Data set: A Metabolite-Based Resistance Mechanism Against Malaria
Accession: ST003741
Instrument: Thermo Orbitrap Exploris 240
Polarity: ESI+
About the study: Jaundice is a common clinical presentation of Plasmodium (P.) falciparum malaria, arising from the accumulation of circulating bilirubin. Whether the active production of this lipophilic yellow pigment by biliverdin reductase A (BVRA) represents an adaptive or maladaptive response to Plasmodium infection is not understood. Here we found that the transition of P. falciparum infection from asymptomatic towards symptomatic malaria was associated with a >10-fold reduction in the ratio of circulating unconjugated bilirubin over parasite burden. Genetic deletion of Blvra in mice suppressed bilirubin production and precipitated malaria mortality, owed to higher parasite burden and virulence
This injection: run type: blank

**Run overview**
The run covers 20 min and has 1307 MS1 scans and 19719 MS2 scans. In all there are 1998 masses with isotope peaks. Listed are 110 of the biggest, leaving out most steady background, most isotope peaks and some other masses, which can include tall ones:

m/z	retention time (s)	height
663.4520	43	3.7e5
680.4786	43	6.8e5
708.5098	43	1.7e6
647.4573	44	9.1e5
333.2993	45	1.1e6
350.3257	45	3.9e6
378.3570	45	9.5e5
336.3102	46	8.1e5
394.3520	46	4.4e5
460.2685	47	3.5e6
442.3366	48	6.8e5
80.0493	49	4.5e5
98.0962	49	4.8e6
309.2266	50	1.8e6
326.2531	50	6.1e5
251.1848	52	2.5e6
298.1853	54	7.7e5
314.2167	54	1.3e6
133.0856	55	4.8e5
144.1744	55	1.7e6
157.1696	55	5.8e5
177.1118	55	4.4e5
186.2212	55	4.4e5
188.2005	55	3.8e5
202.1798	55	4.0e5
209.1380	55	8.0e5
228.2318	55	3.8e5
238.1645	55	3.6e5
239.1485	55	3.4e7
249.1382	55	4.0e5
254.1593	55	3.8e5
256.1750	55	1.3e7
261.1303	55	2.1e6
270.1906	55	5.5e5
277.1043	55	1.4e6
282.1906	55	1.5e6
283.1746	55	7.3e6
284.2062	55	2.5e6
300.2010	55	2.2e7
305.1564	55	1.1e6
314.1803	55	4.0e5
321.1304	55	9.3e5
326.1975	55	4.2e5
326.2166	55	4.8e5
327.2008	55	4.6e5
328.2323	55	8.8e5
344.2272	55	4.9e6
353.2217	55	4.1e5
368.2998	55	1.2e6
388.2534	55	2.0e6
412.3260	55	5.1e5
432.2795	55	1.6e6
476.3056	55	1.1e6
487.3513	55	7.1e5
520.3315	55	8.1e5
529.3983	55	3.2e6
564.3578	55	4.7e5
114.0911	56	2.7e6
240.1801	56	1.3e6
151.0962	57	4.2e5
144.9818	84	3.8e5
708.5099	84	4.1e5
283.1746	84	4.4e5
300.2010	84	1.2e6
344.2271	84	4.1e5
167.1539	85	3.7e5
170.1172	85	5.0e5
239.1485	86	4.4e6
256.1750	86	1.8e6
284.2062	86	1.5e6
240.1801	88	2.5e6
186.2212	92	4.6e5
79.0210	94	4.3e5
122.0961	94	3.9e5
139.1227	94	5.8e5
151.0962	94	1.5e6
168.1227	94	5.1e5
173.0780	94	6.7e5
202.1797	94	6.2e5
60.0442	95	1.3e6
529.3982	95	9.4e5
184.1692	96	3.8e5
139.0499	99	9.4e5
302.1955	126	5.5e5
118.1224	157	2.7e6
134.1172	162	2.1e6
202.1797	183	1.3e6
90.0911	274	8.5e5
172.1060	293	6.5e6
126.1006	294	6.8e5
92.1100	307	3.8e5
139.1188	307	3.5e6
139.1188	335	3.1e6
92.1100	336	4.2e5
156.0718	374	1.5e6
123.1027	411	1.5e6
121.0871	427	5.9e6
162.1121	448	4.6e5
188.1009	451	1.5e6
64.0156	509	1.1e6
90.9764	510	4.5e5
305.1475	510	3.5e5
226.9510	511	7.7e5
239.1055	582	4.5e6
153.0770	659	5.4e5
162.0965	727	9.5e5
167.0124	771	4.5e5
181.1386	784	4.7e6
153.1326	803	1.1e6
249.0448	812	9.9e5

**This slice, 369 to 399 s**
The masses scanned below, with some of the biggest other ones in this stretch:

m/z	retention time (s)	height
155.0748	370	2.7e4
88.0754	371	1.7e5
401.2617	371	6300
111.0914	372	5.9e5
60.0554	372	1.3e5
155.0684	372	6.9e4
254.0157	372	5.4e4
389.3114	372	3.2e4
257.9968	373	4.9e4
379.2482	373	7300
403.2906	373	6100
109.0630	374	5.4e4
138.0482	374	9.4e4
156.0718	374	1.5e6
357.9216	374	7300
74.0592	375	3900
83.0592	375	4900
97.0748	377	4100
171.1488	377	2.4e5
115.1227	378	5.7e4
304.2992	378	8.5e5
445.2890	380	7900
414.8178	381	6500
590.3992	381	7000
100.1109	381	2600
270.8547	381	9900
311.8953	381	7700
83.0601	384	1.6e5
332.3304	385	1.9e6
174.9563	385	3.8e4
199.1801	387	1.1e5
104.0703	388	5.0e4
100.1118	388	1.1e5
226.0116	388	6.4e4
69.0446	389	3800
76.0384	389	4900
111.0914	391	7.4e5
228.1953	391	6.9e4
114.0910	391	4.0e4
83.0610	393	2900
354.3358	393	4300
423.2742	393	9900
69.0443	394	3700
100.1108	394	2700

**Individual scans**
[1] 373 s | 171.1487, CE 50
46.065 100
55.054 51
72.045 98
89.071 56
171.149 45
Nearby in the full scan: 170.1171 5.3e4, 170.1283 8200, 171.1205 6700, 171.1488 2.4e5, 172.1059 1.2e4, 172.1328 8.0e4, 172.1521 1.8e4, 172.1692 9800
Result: Likely formula C9H18N2O ([M+H]+, ion C9H19N2O+). Class: Organic carbonic acids and derivatives.
Chance of each structure for C9H18N2O [M+H]+: 3-Cyclohexyl-1,1-dimethylurea, CN(C)C(=O)NC1CCCCC1: 31%; other: 69%
Peak assignments: 46.065: C2H8N+ (loss of C7H11NO); 55.054: C4H7+ (loss of C5H12N2O); 72.045: C3H6NO+ (loss of C6H13N); 89.071: C3H9N2O+ (loss of C6H10); 171.149: C9H19N2O+ precursor

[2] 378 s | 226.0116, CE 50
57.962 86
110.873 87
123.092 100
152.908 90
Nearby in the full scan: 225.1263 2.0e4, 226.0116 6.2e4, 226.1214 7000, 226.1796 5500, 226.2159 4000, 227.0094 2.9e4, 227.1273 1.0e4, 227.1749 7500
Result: Likely inorganic or metal-containing ion.

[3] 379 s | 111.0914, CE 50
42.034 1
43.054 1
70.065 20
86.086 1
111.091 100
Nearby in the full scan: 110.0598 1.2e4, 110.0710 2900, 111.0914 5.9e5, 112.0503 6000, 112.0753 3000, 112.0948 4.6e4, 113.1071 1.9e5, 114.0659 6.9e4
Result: The ion is C6H11N2+.
Peak assignments: 42.034: C2H4N+ (loss of C4H7N); 70.065: C4H8N+ (loss of C2H3N); 111.091: C6H11N2+ precursor

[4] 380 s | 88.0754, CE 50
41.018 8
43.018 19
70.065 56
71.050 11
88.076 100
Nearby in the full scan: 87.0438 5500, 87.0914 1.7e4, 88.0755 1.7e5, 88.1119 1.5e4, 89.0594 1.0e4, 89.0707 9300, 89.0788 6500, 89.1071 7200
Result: Likely formula C4H9NO ([M+H]+, ion C4H10NO+).
Chance of each structure for C4H9NO [M+H]+: 3-aminobutan-2-one, CC(=O)C(C)N: 23%; 4-iminobutan-2-ol, CC(O)CC=N: 3%; other: 74%
Peak assignments: 43.018: C2H3O+ (loss of C2H7N); 70.065: C4H8N+ (loss of H2O); 71.050: C4H7O+ (loss of NH3); 88.076: C4H10NO+ precursor

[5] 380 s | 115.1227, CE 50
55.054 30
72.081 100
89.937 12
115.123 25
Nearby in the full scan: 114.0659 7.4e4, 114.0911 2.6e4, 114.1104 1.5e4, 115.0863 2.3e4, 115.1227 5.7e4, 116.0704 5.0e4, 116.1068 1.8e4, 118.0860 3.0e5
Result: The ion is C6H15N2+.
Peak assignments: 55.054: C4H7+ (loss of C2H8N2); 72.081: C4H10N+ (loss of C2H5N); 115.123: C6H15N2+ precursor

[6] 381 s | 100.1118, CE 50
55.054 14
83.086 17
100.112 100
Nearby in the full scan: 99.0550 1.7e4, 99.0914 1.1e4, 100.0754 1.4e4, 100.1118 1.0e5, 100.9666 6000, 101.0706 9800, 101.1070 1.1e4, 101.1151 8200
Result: The ion is C6H14N+.
Peak assignments: 55.054: C4H7+ (loss of C2H7N); 83.086: C6H11+ (loss of NH3); 100.112: C6H14N+ precursor

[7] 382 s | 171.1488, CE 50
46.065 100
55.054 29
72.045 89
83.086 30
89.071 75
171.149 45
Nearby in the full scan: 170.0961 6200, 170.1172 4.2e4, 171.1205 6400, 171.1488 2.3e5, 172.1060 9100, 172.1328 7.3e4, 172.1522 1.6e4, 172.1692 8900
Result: [M+H]+ of C9H18N2O: 3-Cyclohexyl-1,1-dimethylurea, CN(C)C(=O)NC1CCCCC1. Class: Organic carbonic acids and derivatives.
Chance of each structure for C9H18N2O [M+H]+: 3-Cyclohexyl-1,1-dimethylurea, CN(C)C(=O)NC1CCCCC1: 92%; other: 8%
Peak assignments: 46.065: C2H8N+ (loss of C7H11NO); 55.054: C4H7+ (loss of C5H12N2O); 72.045: C3H6NO+ (loss of C6H13N); 83.086: C6H11+ (loss of C3H8N2O); 89.071: C3H9N2O+ (loss of C6H10); 171.149: C9H19N2O+ precursor

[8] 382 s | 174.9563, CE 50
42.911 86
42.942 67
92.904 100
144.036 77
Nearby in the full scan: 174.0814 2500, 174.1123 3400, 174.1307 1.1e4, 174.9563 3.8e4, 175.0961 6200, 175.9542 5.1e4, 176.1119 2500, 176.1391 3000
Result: Likely inorganic or metal-containing ion.

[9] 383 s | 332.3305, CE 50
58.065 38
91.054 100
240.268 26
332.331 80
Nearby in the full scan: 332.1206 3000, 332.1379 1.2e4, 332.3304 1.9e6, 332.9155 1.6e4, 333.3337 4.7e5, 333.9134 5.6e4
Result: Benzyl-dimethyl-tetradecylammonium, CCCCCCCCCCCCCC[N+](C)(C)Cc1ccccc1 or a close isomer (C23H42N, [M]+). Class: Benzene and substituted derivatives.
Peak assignments: 58.065: C3H8N+; 91.054: C7H7+; 240.268: C16H34N+ (loss of C7H8); 332.331: C23H42N+ precursor

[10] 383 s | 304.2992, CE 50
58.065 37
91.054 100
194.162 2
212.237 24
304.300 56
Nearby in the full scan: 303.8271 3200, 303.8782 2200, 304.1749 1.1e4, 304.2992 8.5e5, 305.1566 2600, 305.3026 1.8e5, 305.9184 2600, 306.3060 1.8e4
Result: The ion is C21H38N+.
Peak assignments: 58.065: C3H8N+; 91.054: C7H7+; 212.237: C14H30N+ (loss of C7H8); 304.300: C21H38N+ precursor

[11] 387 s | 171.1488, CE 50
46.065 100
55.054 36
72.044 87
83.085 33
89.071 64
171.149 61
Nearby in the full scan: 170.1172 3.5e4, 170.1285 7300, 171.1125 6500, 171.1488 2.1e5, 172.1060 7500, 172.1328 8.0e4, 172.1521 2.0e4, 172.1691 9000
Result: [M+H]+ of C9H18N2O: 3-Cyclohexyl-1,1-dimethylurea, CN(C)C(=O)NC1CCCCC1.
Chance of each structure for C9H18N2O [M+H]+: 3-Cyclohexyl-1,1-dimethylurea, CN(C)C(=O)NC1CCCCC1: 92%; other: 8%
Peak assignments: 46.065: C2H8N+ (loss of C7H11NO); 55.054: C4H7+ (loss of C5H12N2O); 72.044: C3H6NO+ (loss of C6H13N); 83.085: C6H11+ (loss of C3H8N2O); 89.071: C3H9N2O+ (loss of C6H10); 171.149: C9H19N2O+ precursor

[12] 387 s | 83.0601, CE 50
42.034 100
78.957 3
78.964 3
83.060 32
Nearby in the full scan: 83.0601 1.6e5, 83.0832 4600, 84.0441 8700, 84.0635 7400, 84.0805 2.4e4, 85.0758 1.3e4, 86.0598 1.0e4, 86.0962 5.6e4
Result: The ion is C4H7N2+.
Peak assignments: 42.034: C2H4N+ (loss of C2H3N); 83.060: C4H7N2+ precursor

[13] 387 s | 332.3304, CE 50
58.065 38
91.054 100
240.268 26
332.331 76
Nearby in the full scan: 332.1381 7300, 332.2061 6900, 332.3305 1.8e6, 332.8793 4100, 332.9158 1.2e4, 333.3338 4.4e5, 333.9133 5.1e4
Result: The ion is C23H42N+. Class: Benzene and substituted derivatives.
Peak assignments: 58.065: C3H8N+; 91.054: C7H7+; 240.268: C16H34N+ (loss of C7H8); 332.331: C23H42N+ precursor

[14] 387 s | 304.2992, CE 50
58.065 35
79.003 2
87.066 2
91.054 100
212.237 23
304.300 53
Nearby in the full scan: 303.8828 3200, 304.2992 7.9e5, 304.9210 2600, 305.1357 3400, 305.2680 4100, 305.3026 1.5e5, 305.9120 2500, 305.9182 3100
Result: The ion is C21H38N+. Class: Benzene and substituted derivatives.
Peak assignments: 58.065: C3H8N+; 91.054: C7H7+; 212.237: C14H30N+ (loss of C7H8); 304.300: C21H38N+ precursor

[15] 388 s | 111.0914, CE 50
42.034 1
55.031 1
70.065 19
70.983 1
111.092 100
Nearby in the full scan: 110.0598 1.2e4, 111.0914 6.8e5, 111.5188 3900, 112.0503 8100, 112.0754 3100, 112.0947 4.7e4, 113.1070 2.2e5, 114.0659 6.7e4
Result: The ion is C6H11N2+.
Peak assignments: 42.034: C2H4N+ (loss of C4H7N); 70.065: C4H8N+ (loss of C2H3N); 111.092: C6H11N2+ precursor

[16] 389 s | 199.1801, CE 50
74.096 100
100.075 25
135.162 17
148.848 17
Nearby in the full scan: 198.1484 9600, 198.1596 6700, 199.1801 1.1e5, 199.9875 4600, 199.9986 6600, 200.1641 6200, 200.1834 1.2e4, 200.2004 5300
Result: The ion is C11H23N2O+.
Chance of each structure for C11H22N2O [M+H]+: 3-cyclohexyl-1,1-diethylurea, CCN(CC)C(=O)NC1CCCCC1: 20%; other: 80%
Peak assignments: 74.096: C4H12N+ (loss of C7H11NO); 100.075: C5H10NO+ (loss of C6H13N)

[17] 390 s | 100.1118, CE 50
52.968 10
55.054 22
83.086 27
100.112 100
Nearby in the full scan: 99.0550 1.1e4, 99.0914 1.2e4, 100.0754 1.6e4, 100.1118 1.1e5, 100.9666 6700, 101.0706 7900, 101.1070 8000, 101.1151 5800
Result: The ion is C6H14N+.
Peak assignments: 55.054: C4H7+ (loss of C2H7N); 83.086: C6H11+ (loss of NH3); 100.112: C6H14N+ precursor

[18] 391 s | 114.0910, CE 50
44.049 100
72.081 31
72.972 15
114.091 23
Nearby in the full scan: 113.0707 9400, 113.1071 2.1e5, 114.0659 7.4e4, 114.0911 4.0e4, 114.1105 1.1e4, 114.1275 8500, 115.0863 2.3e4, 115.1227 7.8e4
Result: The ion is C6H12NO+.
Chance of each structure for C6H11NO [M+H]+: 1-(2,3-dimethylaziridin-1-yl)ethanone, CC(=O)N1C(C)C1C: 9%; 1-(2,2-dimethylaziridin-1-yl)ethanone, CC(=O)N1CC1(C)C: 5%; N-acetylpyrrolidine, CC(=O)N1CCCC1: 4%; other: 82%
Peak assignments: 44.049: C2H6N+ (loss of C4H6O); 72.081: C4H10N+ (loss of C2H2O); 114.091: C6H12NO+ precursor

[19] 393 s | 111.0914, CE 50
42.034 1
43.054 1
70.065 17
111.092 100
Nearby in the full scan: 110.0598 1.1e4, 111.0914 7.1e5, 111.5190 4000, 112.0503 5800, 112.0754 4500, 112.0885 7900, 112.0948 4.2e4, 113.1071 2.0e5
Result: The ion is C6H11N2+.
Peak assignments: 42.034: C2H4N+ (loss of C4H7N); 43.054: C3H7+ (loss of C3H4N2); 70.065: C4H8N+ (loss of C2H3N); 111.092: C6H11N2+ precursor

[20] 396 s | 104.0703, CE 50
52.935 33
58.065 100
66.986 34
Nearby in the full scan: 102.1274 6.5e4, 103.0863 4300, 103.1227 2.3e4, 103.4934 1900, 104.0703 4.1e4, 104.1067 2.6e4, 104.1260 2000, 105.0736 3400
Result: The ion is C4H10NO2+. Class: Carboxylic acids and derivatives.
Chance of each structure for C4H9NO2 [M+H]+: Dimethylglycine, CN(C)CC(=O)O: 26%; N-Ethylglycine, CCNCC(=O)O: 5%; other: 69%
Peak assignments: 58.065: C3H8N+ (loss of CH2O2)

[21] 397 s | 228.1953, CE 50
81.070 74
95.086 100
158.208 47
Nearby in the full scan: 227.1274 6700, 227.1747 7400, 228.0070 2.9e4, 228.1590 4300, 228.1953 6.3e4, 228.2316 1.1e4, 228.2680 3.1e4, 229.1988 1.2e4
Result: The ion is C13H26NO2+.
Peak assignments: 81.070: C6H9+ (loss of C7H17NO2); 95.086: C7H11+ (loss of C6H15NO2)

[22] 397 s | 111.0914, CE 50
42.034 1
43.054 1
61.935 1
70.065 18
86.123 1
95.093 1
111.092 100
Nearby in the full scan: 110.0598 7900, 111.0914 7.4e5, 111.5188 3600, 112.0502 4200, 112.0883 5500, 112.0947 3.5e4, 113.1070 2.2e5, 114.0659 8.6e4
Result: The ion is C6H11N2+.
Peak assignments: 42.034: C2H4N+ (loss of C4H7N); 43.054: C3H7+ (loss of C3H4N2); 70.065: C4H8N+ (loss of C2H3N); 111.092: C6H11N2+ precursor

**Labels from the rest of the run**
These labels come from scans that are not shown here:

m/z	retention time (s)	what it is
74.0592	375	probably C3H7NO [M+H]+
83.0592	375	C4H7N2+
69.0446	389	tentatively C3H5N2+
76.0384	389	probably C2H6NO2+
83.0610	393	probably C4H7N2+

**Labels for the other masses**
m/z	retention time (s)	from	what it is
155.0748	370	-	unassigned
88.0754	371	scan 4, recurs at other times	probably C4H9NO [M+H]+ (perhaps background, or a peak's tail)
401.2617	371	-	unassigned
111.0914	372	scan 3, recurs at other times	C6H11N2+ (perhaps background, or a peak's tail)
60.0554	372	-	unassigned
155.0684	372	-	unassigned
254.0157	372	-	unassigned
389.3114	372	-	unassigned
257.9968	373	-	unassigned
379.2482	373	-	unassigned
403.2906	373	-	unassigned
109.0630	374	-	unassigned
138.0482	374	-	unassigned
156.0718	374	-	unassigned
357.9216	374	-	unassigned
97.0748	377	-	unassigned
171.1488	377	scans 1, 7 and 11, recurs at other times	3-Cyclohexyl-1,1-dimethylurea, C9H18N2O [M+H]+ (perhaps background, or a peak's tail)
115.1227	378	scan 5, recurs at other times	C6H15N2+ (perhaps background, or a peak's tail)
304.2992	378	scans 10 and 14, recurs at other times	C21H38N+ (perhaps background, or a peak's tail)
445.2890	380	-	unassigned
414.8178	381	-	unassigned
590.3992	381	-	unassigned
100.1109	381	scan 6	C6H14N+
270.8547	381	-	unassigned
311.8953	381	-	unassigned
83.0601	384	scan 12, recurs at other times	C4H7N2+ (perhaps background, or a peak's tail)
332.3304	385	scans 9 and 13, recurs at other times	Benzyl-dimethyl-tetradecylammonium or an isomer, C23H42N [M]+, usually a lab contaminant (perhaps background, or a peak's tail)
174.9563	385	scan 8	probably an inorganic or metal-containing ion
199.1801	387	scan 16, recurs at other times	C11H23N2O+ (perhaps background, or a peak's tail)
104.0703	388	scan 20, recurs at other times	C4H10NO2+ (perhaps background, or a peak's tail)
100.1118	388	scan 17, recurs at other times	C6H14N+ (perhaps background, or a peak's tail)
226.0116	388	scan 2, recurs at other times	probably an inorganic or metal-containing ion (perhaps background, or a peak's tail)
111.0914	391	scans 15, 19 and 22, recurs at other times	C6H11N2+ (perhaps background, or a peak's tail)
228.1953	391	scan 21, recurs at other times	C13H26NO2+ (perhaps background, or a peak's tail)
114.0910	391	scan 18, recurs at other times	C6H12NO+ (perhaps background, or a peak's tail)
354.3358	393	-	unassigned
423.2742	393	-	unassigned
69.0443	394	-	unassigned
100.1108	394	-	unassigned